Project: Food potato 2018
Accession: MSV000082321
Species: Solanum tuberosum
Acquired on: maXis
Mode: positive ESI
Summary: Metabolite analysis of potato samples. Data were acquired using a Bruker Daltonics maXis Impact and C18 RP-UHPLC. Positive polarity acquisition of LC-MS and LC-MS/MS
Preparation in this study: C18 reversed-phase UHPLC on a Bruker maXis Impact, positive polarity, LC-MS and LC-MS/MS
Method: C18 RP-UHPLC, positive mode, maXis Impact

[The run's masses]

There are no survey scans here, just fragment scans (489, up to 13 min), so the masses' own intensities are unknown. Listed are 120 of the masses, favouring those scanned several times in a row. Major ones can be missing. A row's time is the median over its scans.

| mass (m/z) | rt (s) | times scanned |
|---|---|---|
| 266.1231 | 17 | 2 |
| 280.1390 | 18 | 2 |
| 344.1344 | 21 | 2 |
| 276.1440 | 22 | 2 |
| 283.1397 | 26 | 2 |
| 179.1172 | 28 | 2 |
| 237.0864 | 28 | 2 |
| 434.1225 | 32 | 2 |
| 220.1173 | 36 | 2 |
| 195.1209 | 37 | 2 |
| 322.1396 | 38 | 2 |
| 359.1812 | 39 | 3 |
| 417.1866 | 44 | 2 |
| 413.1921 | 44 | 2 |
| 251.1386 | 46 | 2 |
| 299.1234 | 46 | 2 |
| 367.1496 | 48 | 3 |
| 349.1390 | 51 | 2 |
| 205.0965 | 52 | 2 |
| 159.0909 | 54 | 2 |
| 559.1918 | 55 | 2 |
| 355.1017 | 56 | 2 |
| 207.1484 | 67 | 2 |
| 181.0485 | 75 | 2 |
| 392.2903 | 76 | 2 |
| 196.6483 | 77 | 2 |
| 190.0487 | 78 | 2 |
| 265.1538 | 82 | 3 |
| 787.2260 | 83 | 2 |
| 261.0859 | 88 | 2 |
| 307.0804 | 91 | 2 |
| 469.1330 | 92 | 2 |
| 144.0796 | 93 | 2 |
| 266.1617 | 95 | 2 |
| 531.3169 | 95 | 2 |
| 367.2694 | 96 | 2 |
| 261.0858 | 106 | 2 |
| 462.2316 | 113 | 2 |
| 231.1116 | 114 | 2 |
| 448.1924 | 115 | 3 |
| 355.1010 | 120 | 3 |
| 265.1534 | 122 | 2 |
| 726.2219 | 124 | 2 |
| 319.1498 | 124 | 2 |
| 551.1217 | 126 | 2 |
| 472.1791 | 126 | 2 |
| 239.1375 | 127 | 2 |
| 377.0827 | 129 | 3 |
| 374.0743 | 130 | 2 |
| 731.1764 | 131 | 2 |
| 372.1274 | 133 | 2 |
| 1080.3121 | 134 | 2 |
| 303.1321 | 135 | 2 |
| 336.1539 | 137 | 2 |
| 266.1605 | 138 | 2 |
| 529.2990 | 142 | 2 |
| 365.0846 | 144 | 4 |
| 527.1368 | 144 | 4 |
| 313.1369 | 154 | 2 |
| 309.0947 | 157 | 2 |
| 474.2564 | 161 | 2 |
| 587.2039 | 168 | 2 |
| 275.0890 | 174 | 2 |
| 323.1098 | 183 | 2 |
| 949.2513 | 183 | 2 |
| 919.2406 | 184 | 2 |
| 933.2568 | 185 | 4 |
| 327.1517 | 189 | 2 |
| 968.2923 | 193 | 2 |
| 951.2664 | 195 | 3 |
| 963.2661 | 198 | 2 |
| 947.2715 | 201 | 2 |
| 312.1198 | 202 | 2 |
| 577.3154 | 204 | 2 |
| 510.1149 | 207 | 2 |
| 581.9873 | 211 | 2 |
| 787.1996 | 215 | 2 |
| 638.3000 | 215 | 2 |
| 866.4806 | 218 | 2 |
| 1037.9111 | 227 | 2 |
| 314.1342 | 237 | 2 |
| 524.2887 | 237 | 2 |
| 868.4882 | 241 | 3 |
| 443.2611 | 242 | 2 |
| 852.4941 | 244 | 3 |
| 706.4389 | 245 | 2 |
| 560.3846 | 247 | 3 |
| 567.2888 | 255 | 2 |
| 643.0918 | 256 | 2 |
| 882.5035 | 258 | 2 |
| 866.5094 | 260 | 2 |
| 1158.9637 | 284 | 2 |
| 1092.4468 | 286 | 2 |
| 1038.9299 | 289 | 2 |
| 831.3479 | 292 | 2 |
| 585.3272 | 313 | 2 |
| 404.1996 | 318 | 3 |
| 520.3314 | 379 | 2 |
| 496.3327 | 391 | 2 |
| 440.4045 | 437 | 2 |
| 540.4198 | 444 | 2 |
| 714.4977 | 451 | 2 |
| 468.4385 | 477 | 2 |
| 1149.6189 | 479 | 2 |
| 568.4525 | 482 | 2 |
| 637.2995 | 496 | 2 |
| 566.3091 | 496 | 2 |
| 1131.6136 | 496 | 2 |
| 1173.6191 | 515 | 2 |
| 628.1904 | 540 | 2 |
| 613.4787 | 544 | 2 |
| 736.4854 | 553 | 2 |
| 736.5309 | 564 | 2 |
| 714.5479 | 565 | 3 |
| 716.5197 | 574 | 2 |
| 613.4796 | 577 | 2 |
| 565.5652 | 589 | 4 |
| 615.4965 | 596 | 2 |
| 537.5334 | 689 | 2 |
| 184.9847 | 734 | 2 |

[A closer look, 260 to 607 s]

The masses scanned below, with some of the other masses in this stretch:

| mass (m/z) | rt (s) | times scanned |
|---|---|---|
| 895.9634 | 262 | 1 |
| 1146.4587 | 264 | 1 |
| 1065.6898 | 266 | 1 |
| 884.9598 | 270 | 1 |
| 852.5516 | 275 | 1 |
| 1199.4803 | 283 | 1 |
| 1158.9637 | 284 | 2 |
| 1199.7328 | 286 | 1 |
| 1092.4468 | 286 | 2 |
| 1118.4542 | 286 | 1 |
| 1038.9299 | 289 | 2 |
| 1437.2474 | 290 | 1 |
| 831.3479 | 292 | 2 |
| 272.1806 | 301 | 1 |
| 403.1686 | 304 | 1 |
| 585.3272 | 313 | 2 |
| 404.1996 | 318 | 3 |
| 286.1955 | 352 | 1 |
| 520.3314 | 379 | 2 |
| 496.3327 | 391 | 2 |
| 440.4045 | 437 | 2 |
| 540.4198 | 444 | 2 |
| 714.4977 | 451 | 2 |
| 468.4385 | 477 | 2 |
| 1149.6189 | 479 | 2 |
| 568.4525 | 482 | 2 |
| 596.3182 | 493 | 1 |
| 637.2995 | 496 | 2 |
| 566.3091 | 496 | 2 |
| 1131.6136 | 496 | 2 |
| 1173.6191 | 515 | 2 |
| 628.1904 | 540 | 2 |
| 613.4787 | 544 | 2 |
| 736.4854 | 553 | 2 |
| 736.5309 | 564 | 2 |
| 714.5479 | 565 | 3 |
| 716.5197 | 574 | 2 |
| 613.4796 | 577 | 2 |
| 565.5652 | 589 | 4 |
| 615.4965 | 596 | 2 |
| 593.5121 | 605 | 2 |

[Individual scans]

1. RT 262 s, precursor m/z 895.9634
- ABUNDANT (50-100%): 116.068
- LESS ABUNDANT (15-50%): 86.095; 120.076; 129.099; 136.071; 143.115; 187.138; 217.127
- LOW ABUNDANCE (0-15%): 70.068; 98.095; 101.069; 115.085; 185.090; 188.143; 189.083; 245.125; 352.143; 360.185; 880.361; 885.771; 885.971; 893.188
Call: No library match. No confident formula. Fragments with one fitting formula: 115.085 C5H11N2O+, 101.069 C4H9N2O+, 98.095 C6H12N+, 86.095 C5H12N+.

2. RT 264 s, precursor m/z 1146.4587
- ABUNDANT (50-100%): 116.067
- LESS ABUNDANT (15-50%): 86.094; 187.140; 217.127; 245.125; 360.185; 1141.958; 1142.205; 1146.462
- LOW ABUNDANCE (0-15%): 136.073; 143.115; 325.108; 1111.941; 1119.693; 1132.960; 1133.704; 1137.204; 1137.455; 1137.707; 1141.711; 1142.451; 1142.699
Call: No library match. No confident formula. Fragments with one fitting formula: 86.094 C5H12N+.

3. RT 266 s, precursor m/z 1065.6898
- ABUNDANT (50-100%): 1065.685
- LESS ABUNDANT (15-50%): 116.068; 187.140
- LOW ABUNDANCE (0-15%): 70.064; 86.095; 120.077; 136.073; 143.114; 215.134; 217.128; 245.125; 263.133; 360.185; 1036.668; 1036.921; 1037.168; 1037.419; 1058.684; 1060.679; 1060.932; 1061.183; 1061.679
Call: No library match. No confident formula. Fragments with one fitting formula: 86.095 C5H12N+, 70.064 C4H8N+.

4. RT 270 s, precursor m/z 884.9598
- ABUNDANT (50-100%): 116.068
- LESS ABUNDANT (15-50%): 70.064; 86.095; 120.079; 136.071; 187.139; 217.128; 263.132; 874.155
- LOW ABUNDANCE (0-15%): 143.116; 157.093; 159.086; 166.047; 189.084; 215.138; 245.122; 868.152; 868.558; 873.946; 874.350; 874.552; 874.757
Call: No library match. No confident formula. Fragments with one fitting formula: 116.068 C5H10NO2+, 86.095 C5H12N+, 70.064 C4H8N+.

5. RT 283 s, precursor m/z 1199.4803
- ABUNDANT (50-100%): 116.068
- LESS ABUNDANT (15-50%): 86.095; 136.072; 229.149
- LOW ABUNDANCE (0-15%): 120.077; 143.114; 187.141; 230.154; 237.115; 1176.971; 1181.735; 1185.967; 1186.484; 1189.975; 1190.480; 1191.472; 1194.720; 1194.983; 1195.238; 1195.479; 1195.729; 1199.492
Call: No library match. No confident formula. Fragments with one fitting formula: 116.068 C5H10NO2+, 86.095 C5H12N+.

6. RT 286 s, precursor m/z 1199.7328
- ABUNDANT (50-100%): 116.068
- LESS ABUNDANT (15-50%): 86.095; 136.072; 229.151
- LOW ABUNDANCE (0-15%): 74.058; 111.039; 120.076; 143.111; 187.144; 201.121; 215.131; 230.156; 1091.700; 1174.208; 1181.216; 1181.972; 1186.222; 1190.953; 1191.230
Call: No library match. No confident formula. Fragments with one fitting formula: 116.068 C5H10NO2+, 86.095 C5H12N+, 74.058 C3H8NO+.

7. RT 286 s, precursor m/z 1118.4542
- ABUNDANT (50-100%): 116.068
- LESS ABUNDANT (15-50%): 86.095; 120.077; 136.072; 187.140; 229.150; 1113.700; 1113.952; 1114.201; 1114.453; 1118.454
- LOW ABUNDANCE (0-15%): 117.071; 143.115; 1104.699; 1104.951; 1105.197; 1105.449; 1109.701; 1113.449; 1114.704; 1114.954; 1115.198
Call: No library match. No confident formula. Fragments with one fitting formula: 86.095 C5H12N+.

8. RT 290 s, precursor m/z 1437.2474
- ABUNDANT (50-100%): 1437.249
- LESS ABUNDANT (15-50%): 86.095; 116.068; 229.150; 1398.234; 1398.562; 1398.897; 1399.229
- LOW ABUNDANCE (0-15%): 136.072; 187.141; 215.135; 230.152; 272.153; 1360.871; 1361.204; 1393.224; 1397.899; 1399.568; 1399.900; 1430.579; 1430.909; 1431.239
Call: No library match. No confident formula. Fragments with one fitting formula: 86.095 C5H12N+.

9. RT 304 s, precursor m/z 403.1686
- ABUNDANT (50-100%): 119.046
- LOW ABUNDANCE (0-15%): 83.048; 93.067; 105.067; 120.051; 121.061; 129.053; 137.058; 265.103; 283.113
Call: Tentative composition C22H27O7+. This ion alone may not settle the call. Some main peaks are unassigned, so the spectrum may be mixed.

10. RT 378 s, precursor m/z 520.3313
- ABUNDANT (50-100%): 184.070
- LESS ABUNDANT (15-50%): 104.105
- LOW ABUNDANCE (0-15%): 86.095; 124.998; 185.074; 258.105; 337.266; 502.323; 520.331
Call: Tentatively the lipid LPC 18:2 (C26H50NO7P, [M+H]+). Confidence 0.67.
Assigned peaks: 520.331 C26H51NO7P+ (precursor) | 502.323 C26H49NO6P+ (loss of H2O) | 104.105 C5H14NO+

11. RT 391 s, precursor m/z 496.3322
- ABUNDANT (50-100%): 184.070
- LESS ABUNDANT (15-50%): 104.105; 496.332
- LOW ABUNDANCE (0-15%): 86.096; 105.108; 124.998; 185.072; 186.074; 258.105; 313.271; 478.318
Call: Ion formula C24H51NO7P+; adduct and structure open. Confidence 0.99. Class: Glycerophospholipids.
Assigned peaks: 496.332 C24H51NO7P+ (precursor) | 184.070 C5H15NO4P+ | 124.998 C2H6O4P+ | 104.105 C5H14NO+

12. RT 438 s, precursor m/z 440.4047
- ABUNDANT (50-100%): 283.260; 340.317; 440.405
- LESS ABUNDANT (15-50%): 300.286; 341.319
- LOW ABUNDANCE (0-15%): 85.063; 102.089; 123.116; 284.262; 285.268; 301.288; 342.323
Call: C27H54NO3+; most likely C27H53NO3 as [M+H]+. No structure assigned. Confidence 0.94.
Assigned peaks: 440.405 C27H54NO3+ (precursor) | 340.317 C21H42NO2+ (loss of C6H12O) | 300.286 C18H38NO2+ (loss of C9H16O) | 283.260 C18H35O2+ (loss of C9H19NO) | 102.089 C5H12NO+ | 85.063 C5H9O+
Structure candidates for C27H53NO3 [M+H]+, most likely first: CCCCCCCCCCCCCCCC(=O)OCCN1C(C)(C)CC(O)CC1(C)C (in silico): 0.20 | something else: 0.80

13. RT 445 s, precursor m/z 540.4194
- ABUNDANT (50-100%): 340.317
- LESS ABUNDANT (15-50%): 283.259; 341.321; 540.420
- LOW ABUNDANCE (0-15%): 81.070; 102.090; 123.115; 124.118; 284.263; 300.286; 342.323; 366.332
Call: C31H58NO6+; most likely C31H57NO6 as [M+H]+. No structure assigned. Confidence 0.81. Class: Fatty Acyls.
Assigned peaks: 540.420 C31H58NO6+ (precursor) | 366.332 C23H44NO2+ (loss of C8H14O4) | 340.317 C21H42NO2+ | 283.259 C18H35O2+ | 123.115 C9H15+ | 102.090 C5H12NO+
Structure candidates for C31H57NO6 [M+H]+, most likely first: CCCCCCCCCCCCCCCC(=O)OCCN1C(C)(C)CC(OC(=O)CCC(=O)O)CC1(C)C (in silico): 0.23 | something else: 0.77

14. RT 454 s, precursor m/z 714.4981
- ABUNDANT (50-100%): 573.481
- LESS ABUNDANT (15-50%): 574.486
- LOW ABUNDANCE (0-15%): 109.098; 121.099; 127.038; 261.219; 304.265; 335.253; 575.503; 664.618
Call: C39H73NO8P+; most likely C39H72NO8P as [M+H]+. No structure assigned. Confidence 0.96. Class: Glycerophospholipids.
Assigned peaks: 575.503 C37H67O4+ (loss of C2H6NO4P) | 573.481 C37H65O4+ (loss of C2H8NO4P) | 335.253 C21H35O3+ | 261.219 C18H29O+ | 127.038 C6H7O3+ | 121.099 C9H13+

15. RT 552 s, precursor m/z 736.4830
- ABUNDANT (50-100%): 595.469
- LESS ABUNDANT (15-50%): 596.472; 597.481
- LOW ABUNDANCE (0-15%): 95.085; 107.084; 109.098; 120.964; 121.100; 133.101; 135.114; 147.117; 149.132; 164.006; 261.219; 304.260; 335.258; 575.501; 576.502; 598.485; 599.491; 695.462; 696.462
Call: Tentatively the lipid PE 36:6 (C41H70NO8P, [M+H]+). Confidence 0.50.
Assigned peaks: 695.462 C39H68O8P+ (loss of C2H3N) | 595.469 C39H63O4+ (loss of C2H8NO4P) | 575.501 C37H67O4+ (loss of C4H4NO4P) | 335.258 C21H35O3+ | 304.260 C20H34NO+ | 261.219 C18H29O+ | 149.132 C11H17+ | 107.084 C8H11+

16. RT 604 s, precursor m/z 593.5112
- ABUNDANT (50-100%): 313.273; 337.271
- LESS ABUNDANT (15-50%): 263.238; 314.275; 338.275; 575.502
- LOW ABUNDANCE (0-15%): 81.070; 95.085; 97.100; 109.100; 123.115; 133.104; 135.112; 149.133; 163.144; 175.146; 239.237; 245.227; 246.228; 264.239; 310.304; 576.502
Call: Tentative composition C37H69O5+.
Assigned peaks: 575.502 C37H67O4+ (loss of H2O) | 337.271 C21H37O3+ | 313.273 C19H37O3+ | 263.238 C18H31O+ | 245.227 C18H29+ | 239.237 C16H31O+ | 175.146 C13H19+ | 149.133 C11H17+ | 123.115 C9H15+ | 109.100 C8H13+ | 95.085 C7H11+ | 81.070 C6H9+

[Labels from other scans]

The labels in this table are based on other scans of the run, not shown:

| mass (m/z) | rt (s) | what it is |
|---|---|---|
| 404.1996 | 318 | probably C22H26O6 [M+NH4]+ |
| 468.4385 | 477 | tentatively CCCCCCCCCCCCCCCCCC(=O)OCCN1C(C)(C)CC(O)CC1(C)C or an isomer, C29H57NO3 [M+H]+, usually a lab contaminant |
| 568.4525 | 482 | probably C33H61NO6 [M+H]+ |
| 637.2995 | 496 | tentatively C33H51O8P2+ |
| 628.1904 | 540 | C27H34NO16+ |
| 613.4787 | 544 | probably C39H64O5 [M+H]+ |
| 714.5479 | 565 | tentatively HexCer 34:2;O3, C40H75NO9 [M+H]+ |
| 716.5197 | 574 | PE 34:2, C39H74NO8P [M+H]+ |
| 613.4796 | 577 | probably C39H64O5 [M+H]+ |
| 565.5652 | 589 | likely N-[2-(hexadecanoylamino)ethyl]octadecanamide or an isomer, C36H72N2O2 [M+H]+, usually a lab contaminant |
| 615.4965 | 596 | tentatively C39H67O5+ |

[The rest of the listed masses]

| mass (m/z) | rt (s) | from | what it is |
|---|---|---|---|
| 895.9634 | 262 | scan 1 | no label |
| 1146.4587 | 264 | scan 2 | no label |
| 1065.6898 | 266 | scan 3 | no label |
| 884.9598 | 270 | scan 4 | no label |
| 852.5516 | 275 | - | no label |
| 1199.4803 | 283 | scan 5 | no label |
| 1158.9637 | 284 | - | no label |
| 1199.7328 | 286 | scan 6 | no label |
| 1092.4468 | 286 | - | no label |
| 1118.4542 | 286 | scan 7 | no label |
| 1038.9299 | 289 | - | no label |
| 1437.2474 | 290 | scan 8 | no label |
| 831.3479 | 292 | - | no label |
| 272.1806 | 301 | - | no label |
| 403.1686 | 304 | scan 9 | tentatively C22H27O7+ (the spectrum may be mixed) |
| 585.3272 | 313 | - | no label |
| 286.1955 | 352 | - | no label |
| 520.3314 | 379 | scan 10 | tentatively LPC 18:2, C26H50NO7P [M+H]+ |
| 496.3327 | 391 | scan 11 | C24H51NO7P+ |
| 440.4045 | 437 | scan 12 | probably C27H53NO3 [M+H]+ |
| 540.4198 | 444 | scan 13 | probably C31H57NO6 [M+H]+ |
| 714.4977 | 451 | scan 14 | probably C39H72NO8P [M+H]+ |
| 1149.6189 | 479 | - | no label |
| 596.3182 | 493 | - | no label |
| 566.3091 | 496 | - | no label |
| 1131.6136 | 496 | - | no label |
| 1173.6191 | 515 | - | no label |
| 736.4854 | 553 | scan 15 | tentatively PE 36:6, C41H70NO8P [M+H]+ |
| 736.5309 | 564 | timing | probably [M+Na]+ of the molecule that gives 714.5479 (tentatively HexCer 34:2;O3) |
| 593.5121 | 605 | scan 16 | tentatively C37H69O5+ |

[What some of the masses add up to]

- At 565 s, 2 masses probably come from one molecule, tentatively HexCer 34:2;O3 (C40H75NO9): 714.5479 [M+H]+ and 736.5309 [M+Na]+.